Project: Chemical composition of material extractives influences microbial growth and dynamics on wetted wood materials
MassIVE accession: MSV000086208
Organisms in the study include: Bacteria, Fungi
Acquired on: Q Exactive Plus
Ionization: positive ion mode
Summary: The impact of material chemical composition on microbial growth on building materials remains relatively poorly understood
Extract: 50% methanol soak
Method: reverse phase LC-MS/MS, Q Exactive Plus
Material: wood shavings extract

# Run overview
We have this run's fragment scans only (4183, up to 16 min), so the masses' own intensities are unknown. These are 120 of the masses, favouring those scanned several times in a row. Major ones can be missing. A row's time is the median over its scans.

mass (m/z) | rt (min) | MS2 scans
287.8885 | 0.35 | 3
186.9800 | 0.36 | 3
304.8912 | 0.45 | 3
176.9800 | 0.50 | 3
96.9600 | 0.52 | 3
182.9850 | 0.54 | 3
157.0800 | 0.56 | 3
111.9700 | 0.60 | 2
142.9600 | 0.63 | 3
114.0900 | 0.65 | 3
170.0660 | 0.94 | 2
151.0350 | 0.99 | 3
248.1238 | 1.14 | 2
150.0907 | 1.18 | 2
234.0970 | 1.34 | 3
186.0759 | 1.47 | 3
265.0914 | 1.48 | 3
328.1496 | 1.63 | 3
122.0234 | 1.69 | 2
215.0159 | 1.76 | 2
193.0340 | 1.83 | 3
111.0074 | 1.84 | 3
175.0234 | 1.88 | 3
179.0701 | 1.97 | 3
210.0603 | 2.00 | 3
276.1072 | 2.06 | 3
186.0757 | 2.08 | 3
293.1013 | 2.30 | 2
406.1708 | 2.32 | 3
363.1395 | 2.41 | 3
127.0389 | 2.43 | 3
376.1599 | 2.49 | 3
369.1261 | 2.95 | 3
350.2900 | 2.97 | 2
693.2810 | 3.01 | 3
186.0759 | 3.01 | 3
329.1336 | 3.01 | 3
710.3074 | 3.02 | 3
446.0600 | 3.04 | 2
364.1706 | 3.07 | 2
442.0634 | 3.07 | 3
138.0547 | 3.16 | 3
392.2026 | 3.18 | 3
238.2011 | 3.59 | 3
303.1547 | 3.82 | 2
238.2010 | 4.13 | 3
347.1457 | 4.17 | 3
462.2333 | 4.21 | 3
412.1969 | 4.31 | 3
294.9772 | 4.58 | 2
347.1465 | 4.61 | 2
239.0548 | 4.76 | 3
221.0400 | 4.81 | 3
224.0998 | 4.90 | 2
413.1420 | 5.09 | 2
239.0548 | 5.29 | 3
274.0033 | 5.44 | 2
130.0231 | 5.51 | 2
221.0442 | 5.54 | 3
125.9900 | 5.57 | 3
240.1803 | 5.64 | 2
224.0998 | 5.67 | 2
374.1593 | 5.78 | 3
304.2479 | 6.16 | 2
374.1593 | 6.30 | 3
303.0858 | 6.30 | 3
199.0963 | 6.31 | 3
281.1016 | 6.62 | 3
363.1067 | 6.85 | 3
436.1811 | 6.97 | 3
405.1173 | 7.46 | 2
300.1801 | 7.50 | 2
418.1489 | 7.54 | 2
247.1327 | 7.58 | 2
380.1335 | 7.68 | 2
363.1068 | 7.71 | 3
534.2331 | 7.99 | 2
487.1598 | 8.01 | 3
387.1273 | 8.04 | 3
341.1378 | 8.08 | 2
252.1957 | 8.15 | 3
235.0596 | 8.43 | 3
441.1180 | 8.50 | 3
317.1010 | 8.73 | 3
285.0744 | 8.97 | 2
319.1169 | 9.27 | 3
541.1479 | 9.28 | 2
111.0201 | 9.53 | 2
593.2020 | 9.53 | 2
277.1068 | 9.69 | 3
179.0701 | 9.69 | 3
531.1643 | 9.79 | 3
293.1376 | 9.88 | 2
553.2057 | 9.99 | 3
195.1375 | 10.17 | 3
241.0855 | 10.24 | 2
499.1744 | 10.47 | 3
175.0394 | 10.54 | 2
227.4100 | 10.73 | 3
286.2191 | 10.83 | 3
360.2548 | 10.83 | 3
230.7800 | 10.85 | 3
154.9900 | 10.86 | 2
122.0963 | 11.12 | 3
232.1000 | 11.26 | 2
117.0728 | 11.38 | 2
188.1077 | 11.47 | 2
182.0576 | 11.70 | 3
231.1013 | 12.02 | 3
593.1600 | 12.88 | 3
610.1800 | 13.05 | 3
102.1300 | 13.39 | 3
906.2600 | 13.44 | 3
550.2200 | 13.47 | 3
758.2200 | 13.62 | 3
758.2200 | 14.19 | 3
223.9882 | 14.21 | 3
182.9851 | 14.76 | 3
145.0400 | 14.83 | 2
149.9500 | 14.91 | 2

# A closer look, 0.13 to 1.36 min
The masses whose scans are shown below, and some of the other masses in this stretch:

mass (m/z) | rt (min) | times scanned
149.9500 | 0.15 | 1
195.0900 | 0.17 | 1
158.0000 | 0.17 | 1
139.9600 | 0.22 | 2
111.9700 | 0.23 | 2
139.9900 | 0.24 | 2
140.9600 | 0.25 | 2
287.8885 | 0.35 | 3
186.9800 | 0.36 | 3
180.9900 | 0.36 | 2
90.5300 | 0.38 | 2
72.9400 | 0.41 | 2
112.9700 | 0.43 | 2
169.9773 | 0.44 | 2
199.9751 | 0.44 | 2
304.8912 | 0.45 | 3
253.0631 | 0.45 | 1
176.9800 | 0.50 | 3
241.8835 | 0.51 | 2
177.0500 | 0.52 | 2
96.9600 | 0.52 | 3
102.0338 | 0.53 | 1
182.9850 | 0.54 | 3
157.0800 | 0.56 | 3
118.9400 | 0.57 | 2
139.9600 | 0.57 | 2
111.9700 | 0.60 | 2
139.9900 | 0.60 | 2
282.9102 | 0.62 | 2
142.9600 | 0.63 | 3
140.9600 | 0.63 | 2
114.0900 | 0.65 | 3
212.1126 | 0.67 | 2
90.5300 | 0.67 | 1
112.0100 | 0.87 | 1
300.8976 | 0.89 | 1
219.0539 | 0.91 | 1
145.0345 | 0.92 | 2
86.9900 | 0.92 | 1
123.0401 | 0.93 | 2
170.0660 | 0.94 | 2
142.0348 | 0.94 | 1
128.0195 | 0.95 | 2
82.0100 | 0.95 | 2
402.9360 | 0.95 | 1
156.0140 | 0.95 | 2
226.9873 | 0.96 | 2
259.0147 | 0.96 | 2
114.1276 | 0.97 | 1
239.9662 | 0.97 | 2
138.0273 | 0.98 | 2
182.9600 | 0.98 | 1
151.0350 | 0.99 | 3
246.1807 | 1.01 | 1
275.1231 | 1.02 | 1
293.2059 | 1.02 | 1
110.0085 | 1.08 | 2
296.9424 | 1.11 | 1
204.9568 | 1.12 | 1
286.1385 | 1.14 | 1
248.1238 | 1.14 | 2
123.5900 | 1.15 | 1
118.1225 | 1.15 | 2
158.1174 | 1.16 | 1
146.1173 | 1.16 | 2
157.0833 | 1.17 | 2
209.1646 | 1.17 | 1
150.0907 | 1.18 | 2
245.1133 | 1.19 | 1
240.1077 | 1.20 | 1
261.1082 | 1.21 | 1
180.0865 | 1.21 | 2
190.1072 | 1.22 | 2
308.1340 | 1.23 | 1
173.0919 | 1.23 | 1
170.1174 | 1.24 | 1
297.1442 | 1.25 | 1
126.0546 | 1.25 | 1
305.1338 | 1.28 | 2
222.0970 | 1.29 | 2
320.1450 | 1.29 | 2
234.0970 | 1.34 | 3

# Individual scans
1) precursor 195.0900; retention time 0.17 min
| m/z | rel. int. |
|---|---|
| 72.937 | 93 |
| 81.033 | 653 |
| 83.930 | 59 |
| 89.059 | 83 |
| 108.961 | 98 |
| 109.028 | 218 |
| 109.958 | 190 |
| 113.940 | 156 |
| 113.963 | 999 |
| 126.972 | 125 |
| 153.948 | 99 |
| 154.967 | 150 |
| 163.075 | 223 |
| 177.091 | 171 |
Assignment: Probably not a sample metabolite as such: calcium adduct ion, CaC7H18NONa+.

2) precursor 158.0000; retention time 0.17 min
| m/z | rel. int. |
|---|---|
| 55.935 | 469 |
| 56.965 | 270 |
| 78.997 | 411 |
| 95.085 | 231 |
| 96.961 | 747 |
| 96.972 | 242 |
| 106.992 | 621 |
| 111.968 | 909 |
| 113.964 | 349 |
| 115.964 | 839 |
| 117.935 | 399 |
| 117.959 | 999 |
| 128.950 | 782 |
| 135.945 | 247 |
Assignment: Reads as inorganic or metal-containing ion.

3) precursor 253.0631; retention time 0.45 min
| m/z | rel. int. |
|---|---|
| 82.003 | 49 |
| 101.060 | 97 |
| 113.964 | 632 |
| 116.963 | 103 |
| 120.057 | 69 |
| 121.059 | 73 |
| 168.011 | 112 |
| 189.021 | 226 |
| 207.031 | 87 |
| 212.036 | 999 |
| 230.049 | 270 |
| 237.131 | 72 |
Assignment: Candidate ion formulas, none certain: C11H13N2O3S+, score 0.42.

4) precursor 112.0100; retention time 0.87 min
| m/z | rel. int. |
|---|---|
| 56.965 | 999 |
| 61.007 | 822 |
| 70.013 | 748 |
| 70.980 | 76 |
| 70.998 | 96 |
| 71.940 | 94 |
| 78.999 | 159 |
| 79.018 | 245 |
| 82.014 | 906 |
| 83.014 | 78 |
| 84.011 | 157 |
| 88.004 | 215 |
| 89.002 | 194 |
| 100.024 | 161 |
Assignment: Unknown.

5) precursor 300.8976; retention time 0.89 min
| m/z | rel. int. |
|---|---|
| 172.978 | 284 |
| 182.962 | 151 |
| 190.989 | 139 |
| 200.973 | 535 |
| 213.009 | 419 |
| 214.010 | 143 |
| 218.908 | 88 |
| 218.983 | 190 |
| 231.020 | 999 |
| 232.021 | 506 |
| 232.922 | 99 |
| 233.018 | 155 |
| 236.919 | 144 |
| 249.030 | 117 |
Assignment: Reads as inorganic or metal-containing ion.

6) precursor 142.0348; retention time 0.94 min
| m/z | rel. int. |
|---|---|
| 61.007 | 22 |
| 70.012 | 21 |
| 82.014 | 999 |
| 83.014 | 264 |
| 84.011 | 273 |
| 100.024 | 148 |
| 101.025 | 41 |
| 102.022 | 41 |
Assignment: Losses from the precursor: C2H2O to 100.024, C2H4O2 to 82.014.

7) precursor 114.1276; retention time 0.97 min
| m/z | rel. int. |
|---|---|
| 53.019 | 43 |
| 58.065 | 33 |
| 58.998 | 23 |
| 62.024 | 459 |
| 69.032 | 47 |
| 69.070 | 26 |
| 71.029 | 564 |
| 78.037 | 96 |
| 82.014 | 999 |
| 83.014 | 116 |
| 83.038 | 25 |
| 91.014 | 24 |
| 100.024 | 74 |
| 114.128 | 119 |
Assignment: Tentative composition C7H16N+. Much of the strong signal is not assigned to this ion.

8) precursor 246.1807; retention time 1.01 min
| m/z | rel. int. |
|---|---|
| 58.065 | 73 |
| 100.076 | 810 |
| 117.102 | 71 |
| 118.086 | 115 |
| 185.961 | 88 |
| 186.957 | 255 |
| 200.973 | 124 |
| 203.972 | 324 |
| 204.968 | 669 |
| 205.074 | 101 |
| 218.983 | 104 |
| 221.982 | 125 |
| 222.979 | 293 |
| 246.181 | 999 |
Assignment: By mass alone: 118.086 C5H12NO2+, 117.102 C5H13N2O+, 58.065 C3H8N+.

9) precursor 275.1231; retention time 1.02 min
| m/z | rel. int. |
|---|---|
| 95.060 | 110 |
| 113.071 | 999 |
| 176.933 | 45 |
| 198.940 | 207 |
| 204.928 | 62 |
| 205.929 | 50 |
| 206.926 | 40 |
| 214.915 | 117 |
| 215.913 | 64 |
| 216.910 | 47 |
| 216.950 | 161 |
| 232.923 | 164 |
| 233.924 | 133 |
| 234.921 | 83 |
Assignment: Likely formula C11H18N2O6 ([M+H]+, ion C11H19N2O6+). Class: Organooxygen compounds.
Ranked candidates for C11H18N2O6 [M+H]+: 0.08 OCC1OC(OCCc2cnc[nH]2)C(O)C(O)C1O (in silico); 0.03 OCC1OC(OCCc2ncc[nH]2)C(O)C(O)C1O (in silico); 0.89 something else
Peak formulas, by exact mass: 95.060: C5H7N2+ loss of C6H12O6; 113.071: C5H9N2O+ loss of C6H10O5

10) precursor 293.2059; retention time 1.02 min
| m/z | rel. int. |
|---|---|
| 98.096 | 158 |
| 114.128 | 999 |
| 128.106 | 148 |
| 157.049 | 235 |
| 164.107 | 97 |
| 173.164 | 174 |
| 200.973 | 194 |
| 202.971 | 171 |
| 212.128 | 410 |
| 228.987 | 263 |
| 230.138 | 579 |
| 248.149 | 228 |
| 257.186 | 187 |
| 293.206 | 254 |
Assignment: Losses from the precursor: 2 H2O to 257.186, C2H7N to 248.149. Candidate ion formulas, none certain: C13H29N2O5+, score 0.63. If right, neutral C13H28N2O5, [M+H]+. Assuming C13H29N2O5+: fragments: 257.186 C13H25N2O3+, 248.149 C11H22NO5+, 230.138 C11H20NO4+, 212.128 C11H18NO3+, 173.164 C9H21N2O+, 164.107 C10H14NO+, 157.049 C7H9O4+, 128.106 C7H14NO+, 114.128 C7H16N+, 98.096 C6H12N+.

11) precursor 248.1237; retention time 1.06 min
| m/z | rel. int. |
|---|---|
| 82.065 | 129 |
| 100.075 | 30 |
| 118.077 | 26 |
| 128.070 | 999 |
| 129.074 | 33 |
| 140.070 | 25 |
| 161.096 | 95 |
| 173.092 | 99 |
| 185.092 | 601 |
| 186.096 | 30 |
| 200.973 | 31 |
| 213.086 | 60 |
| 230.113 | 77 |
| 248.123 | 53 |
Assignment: Likely formula C9H17N3O5 ([M+H]+, ion C9H18N3O5+).
Ranked candidates for C9H17N3O5 [M+H]+: 0.35 2,6-diamino-7-(carboxymethylamino)-7-oxoheptanoic acid, NC(CCCC(N)C(=O)NCC(=O)O)C(=O)O; 0.65 something else
Peak formulas, by exact mass: 82.065: C5H8N+ loss of C4H10N2O5; 128.070: C6H10NO2+ loss of C3H8N2O3; 173.092: C7H13N2O3+ loss of C2H5NO2; 185.092: C8H13N2O3+ loss of CH5NO2; 213.086: C9H13N2O4+ loss of H2O + NH3; 230.113: C9H16N3O4+ loss of H2O; 248.123: precursor

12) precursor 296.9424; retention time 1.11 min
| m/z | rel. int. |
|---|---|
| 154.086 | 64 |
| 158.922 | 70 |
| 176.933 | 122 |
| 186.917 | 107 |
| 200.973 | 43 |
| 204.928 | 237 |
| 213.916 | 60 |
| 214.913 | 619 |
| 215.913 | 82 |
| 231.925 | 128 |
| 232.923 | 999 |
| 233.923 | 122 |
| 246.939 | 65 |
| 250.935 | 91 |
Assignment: Reads as inorganic or metal-containing ion.

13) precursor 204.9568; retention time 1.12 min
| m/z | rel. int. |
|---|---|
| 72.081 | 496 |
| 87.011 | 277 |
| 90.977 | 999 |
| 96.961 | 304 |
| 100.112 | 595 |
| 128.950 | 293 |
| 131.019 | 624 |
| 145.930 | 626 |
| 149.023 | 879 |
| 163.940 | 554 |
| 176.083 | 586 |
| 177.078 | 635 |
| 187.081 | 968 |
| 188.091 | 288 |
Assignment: No confident match or formula.

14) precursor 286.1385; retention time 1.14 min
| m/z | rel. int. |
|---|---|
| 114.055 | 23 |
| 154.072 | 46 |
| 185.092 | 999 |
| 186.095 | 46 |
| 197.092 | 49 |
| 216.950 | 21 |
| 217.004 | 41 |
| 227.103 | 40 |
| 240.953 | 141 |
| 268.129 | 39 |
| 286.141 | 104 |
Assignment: Ion formula C12H20N3O5+; adduct and structure open.
Peak formulas, by exact mass: 154.072: C4H12NO5+ loss of C8H8N2; 185.092: C8H13N2O3+ loss of C4H7NO2; 197.092: C9H13N2O3+ loss of C3H7NO2; 286.141: precursor

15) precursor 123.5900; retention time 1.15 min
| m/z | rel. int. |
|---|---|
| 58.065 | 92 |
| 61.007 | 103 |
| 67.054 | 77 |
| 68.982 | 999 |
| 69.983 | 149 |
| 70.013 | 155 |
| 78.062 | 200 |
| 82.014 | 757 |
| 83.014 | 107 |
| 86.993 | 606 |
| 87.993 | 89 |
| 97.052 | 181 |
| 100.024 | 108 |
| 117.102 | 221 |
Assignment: Unassigned.

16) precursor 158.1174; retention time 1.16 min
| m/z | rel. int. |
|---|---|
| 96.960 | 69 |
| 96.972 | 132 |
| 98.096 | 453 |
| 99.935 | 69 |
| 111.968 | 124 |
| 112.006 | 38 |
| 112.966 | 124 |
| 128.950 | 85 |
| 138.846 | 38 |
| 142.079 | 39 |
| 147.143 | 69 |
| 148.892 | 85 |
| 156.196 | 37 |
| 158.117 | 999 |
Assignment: Tentative composition C8H16NO2+.

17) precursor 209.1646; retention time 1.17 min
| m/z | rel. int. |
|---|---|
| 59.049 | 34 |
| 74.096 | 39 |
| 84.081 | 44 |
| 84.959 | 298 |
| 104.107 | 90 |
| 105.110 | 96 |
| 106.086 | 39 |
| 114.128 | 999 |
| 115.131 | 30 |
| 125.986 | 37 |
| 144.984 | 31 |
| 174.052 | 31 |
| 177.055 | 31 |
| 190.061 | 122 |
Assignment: Tentative composition C12H21N2O+.
Peak formulas, by exact mass: 84.081: C5H10N+ loss of C7H11NO; 104.107: C5H14NO+ loss of C7H7N; 114.128: C7H16N+ loss of C5H5NO

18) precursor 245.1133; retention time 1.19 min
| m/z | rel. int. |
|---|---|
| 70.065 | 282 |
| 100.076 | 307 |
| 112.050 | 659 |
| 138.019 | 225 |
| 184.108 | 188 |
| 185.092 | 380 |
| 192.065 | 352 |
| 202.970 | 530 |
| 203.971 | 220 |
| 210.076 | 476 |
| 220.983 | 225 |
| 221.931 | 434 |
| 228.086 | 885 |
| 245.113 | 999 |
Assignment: Tentative composition C10H17N2O5+.
Peak formulas, by exact mass: 70.065: C4H8N+ loss of C6H9NO5; 100.076: C5H10NO+ loss of C5H7NO4; 185.092: C8H13N2O3+ loss of C2H4O2; 192.065: C10H10NO3+ loss of 2 H2O + NH3; 210.076: C10H12NO4+ loss of H2O + NH3; 228.086: C10H14NO5+ loss of NH3; 245.113: precursor

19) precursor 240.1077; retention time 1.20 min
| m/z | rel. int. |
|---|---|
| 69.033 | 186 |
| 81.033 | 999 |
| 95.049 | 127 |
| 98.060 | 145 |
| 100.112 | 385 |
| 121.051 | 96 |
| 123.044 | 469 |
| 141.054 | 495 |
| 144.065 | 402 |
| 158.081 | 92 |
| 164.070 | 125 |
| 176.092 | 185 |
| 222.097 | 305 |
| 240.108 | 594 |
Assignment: Ion formula C8H18NO7+; adduct and structure open. Another ion of the same compound would help confirm this.
Peak formulas, by exact mass: 69.033: C4H5O+; 81.033: C5H5O+; 95.049: C6H7O+; 98.060: C5H8NO+; 100.112: C6H14N+ loss of C2H4O7; 121.051: C4H9O4+ loss of C4H9NO3; 123.044: C7H7O2+; 141.054: C7H9O3+; 144.065: C6H10NO3+; 158.081: C7H12NO3+; 176.092: C7H14NO4+ loss of CH2O2 + H2O; 222.097: C8H16NO6+ loss of H2O; 240.108: precursor

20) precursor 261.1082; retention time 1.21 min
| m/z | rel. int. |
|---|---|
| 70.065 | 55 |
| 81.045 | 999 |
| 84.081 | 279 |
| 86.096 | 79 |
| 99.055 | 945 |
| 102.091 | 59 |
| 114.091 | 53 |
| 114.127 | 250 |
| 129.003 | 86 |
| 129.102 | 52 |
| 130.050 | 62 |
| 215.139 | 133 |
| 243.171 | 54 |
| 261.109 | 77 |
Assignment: Tentative composition C10H17N2O6+.
Peak formulas, by exact mass: 70.065: C4H8N+ loss of C6H9NO6; 81.045: C4H5N2+ loss of C6H12O6; 84.081: C5H10N+ loss of C5H7NO6; 86.096: C5H12N+ loss of C5H5NO6; 99.055: C4H7N2O+ loss of C6H10O5; 102.091: C5H12NO+ loss of C5H5NO5; 114.091: C6H12NO+ loss of C4H5NO5; 114.127: C7H16N+ loss of C3HNO6; 129.102: C6H13N2O+ loss of C4H4O5; 130.050: C5H8NO3+ loss of C5H9NO3; 261.109: precursor

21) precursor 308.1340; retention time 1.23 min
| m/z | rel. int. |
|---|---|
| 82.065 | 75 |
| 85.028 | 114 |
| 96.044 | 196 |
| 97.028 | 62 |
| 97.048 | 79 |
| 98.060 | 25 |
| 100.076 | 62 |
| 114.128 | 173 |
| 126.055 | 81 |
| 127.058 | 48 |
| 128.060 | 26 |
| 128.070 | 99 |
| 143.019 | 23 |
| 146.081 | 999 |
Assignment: Likely formula C12H21NO8 ([M+H]+, ion C12H22NO8+).
Peak formulas, by exact mass: 82.065: C5H8N+; 85.028: C4H5O2+; 96.044: C5H6NO+; 97.028: C5H5O2+; 100.076: C5H10NO+; 114.128: C7H16N+ loss of C5H6O8; 126.055: C6H8NO2+ loss of C6H14O6; 128.070: C6H10NO2+ loss of C6H12O6; 146.081: C6H12NO3+ loss of C6H10O5

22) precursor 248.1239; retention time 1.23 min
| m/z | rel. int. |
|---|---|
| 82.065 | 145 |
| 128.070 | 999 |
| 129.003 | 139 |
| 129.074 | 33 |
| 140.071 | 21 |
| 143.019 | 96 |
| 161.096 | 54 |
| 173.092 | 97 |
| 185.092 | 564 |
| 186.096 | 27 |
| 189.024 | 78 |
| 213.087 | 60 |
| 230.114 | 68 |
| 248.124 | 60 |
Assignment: Likely formula C9H17N3O5 ([M+H]+, ion C9H18N3O5+).
Ranked candidates for C9H17N3O5 [M+H]+: 0.35 2,6-diamino-7-(carboxymethylamino)-7-oxoheptanoic acid, NC(CCCC(N)C(=O)NCC(=O)O)C(=O)O; 0.65 something else
Peak formulas, by exact mass: 82.065: C5H8N+ loss of C4H10N2O5; 128.070: C6H10NO2+ loss of C3H8N2O3; 173.092: C7H13N2O3+ loss of C2H5NO2; 185.092: C8H13N2O3+ loss of CH5NO2; 213.087: C9H13N2O4+ loss of H2O + NH3; 230.114: C9H16N3O4+ loss of H2O; 248.124: precursor

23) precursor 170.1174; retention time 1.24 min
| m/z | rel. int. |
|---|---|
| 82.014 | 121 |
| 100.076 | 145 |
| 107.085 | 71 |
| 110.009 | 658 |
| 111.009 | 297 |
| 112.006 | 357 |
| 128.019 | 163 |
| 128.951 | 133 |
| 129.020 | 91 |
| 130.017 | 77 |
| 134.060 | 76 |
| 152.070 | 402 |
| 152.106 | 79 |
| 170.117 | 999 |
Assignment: Tentative composition C9H16NO2+. Much of the strong signal is not assigned to this ion.

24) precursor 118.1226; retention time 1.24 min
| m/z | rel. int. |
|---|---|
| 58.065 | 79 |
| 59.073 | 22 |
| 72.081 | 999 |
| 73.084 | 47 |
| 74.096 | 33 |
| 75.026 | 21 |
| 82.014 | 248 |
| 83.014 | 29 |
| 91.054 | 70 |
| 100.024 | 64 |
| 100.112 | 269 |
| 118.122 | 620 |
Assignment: Likely N,N-Diethylethanolamine, CCN(CC)CCO (C6H15NO, [M+H]+).
Ranked candidates for C6H15NO [M+H]+: 0.85 N,N-Diethylethanolamine, CCN(CC)CCO; 0.15 something else
Peak formulas, by exact mass: 58.065: C3H8N+ loss of C3H8O; 72.081: C4H10N+ loss of C2H6O; 100.112: C6H14N+ loss of H2O; 118.122: precursor

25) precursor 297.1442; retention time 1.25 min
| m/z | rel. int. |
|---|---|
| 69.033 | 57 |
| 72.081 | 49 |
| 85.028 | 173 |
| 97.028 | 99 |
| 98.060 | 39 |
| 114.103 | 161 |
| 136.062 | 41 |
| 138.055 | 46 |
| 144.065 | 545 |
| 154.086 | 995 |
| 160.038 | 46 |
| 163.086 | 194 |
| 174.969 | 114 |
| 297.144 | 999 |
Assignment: By mass alone: 144.065 C6H10NO3+, 85.028 C4H5O2+. Candidate ion formulas, none certain: C14H21N2O5+, score 0.40.

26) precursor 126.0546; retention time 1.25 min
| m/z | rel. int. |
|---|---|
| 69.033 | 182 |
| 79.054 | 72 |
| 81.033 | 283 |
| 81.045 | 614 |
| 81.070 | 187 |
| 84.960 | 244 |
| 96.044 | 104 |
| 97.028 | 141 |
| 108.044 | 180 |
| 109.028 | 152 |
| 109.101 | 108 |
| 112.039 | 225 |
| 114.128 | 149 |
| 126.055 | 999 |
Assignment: Ion formula C6H8NO2+; adduct and structure open.

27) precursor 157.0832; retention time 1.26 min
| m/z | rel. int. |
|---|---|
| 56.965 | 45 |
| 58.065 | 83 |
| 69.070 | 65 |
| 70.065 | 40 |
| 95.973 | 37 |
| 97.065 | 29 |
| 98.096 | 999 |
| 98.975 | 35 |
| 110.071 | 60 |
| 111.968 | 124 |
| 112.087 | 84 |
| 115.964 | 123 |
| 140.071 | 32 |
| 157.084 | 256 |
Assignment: Tentative composition C6H14NaO3+. This scan alone may not settle the call. Much of the strong signal is not assigned to this ion.

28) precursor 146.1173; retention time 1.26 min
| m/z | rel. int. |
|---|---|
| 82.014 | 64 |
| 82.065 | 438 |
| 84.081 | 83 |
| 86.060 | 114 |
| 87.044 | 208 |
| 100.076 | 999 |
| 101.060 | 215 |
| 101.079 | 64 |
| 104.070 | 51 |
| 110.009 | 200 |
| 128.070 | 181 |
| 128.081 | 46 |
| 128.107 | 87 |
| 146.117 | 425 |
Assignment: Ion formula C7H16NO2+; adduct and structure open. This scan alone may not settle the call.
Peak formulas, by exact mass: 82.065: C5H8N+; 84.081: C5H10N+ loss of C2H6O2; 86.060: C4H8NO+ loss of C3H8O; 87.044: C4H7O2+ loss of C3H9N; 100.076: C5H10NO+ loss of C2H6O; 101.060: C5H9O2+ loss of C2H7N; 104.070: C4H10NO2+ loss of C3H6; 128.107: C7H14NO+ loss of H2O; 146.117: precursor

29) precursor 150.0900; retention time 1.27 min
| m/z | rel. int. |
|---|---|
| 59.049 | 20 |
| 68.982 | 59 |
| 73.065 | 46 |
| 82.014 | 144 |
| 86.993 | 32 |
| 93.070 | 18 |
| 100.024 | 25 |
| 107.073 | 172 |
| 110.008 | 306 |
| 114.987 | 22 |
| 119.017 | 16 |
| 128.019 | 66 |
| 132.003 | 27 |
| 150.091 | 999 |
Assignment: By mass alone: 93.070 C7H9+, 59.049 C3H7O+.

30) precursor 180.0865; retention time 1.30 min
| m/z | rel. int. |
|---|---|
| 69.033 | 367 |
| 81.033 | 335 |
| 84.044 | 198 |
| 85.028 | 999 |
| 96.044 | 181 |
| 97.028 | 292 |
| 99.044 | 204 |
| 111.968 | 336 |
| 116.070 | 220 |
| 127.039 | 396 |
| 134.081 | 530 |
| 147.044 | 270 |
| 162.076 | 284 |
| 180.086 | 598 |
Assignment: Likely formula C6H13NO5 ([M+H]+, ion C6H14NO5+).
Ranked candidates for C6H13NO5 [M+H]+: 0.26 2-amino-6-(hydroxymethyl)oxane-3,4,5-triol, NC1OC(CO)C(O)C(O)C1O; 0.08 2-amino-5-[(1R)-1,2-dihydroxyethyl]oxolane-3,4-diol, NC1OC(C(O)CO)C(O)C1O; 0.06 2-amino-2,5-bis(hydroxymethyl)oxolane-3,4-diol, NC1(CO)OC(CO)C(O)C1O; 0.03 2-[amino(hydroxy)methyl]-5-(hydroxymethyl)oxolane-3,4-diol, NC(O)C1OC(CO)C(O)C1O; 0.57 something else
Peak formulas, by exact mass: 69.033: C4H5O+; 81.033: C5H5O+; 84.044: C4H6NO+; 85.028: C4H5O2+; 96.044: C5H6NO+; 97.028: C5H5O2+; 99.044: C5H7O2+; 116.070: C5H10NO2+ loss of CH2O2 + H2O; 127.039: C6H7O3+ loss of 2 H2O + NH3; 134.081: C5H12NO3+ loss of CH2O2; 162.076: C6H12NO4+ loss of H2O; 180.086: precursor

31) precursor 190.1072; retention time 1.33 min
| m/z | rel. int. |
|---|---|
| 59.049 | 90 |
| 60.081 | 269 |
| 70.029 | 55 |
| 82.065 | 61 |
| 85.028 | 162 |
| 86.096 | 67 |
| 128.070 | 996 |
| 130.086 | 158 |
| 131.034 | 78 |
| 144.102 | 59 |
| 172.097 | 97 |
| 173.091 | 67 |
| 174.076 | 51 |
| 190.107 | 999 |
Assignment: Ion formula C8H16NO4+; adduct and structure open.
Peak formulas, by exact mass: 59.049: C3H7O+ loss of C5H9NO3; 60.081: C3H10N+ loss of C5H6O4; 70.029: C3H4NO+ loss of C5H12O3; 82.065: C5H8N+ loss of C3H8O4; 85.028: C4H5O2+ loss of C4H11NO2; 86.096: C5H12N+ loss of C3H4O4; 128.070: C6H10NO2+ loss of C2H6O2; 130.086: C6H12NO2+ loss of C2H4O2; 131.034: C5H7O4+ loss of C3H9N; 144.102: C7H14NO2+ loss of CH2O2; 172.097: C8H14NO3+ loss of H2O; 174.076: C7H12NO4+ loss of CH4; 190.107: precursor

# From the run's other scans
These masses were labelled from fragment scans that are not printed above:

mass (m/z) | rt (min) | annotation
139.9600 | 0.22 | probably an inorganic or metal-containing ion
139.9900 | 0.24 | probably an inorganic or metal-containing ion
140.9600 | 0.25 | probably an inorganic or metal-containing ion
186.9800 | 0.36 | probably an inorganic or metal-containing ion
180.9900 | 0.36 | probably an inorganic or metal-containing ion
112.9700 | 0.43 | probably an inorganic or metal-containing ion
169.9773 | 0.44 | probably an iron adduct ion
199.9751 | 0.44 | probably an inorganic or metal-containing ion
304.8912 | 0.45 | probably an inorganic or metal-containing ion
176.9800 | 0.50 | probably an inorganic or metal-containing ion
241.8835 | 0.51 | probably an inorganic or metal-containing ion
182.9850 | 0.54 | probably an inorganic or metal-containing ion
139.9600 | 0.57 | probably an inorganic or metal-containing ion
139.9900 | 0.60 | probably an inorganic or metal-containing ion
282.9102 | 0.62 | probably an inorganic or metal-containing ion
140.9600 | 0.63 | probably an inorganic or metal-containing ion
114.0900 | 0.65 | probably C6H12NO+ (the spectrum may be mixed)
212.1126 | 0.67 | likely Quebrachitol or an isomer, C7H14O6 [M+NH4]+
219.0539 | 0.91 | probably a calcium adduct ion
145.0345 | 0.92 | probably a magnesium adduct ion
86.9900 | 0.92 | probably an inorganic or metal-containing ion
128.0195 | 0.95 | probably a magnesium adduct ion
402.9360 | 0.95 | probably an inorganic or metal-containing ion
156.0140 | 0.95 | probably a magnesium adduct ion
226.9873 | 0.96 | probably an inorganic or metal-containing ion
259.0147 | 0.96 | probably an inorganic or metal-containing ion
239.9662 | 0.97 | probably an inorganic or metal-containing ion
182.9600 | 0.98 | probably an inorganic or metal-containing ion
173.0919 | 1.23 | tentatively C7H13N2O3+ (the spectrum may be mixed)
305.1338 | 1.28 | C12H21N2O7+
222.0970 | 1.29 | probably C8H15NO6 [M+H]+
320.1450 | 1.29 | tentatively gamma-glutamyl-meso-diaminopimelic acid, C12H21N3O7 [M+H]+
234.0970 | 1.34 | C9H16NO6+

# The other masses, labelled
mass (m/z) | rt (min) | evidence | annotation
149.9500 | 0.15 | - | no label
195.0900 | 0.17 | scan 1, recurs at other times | probably a calcium adduct ion (perhaps background, or a peak's tail)
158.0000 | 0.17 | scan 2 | probably an inorganic or metal-containing ion
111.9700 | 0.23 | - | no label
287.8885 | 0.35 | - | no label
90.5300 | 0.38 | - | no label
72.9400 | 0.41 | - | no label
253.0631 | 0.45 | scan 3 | no label
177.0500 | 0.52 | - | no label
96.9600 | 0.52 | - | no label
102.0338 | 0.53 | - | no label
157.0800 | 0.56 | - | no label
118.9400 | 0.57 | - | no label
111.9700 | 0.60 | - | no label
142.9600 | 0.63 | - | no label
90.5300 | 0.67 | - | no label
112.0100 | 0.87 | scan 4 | no label
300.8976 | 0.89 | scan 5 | probably an inorganic or metal-containing ion
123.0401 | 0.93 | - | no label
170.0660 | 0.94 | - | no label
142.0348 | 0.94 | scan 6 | no label
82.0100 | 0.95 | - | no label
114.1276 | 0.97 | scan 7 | tentatively C7H16N+ (the spectrum may be mixed)
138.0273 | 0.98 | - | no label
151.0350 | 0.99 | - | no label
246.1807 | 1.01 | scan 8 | no label
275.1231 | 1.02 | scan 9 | probably C11H18N2O6 [M+H]+
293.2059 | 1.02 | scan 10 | no label
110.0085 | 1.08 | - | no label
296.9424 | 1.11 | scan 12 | probably an inorganic or metal-containing ion
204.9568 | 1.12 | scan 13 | no label
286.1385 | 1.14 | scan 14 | C12H20N3O5+
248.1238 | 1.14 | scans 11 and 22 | probably C9H17N3O5 [M+H]+
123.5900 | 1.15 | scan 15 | no label
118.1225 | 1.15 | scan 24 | likely N,N-Diethylethanolamine, C6H15NO [M+H]+, usually a lab contaminant
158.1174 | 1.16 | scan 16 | tentatively C8H16NO2+
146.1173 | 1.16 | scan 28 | probably C7H16NO2+
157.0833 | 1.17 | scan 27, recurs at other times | tentatively C6H14NaO3+ (the spectrum may be mixed) (perhaps background, or a peak's tail)
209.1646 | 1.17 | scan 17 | tentatively C12H21N2O+
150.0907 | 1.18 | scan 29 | no label
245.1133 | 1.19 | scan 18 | tentatively C10H17N2O5+
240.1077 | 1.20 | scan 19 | probably C8H18NO7+
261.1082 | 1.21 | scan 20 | tentatively C10H17N2O6+
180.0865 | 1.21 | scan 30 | probably C6H13NO5 [M+H]+
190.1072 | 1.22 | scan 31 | C8H16NO4+
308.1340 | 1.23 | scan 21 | probably C12H21NO8 [M+H]+
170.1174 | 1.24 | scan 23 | tentatively C9H16NO2+ (the spectrum may be mixed)
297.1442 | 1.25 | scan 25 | no label
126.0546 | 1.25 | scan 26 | probably C6H8NO2+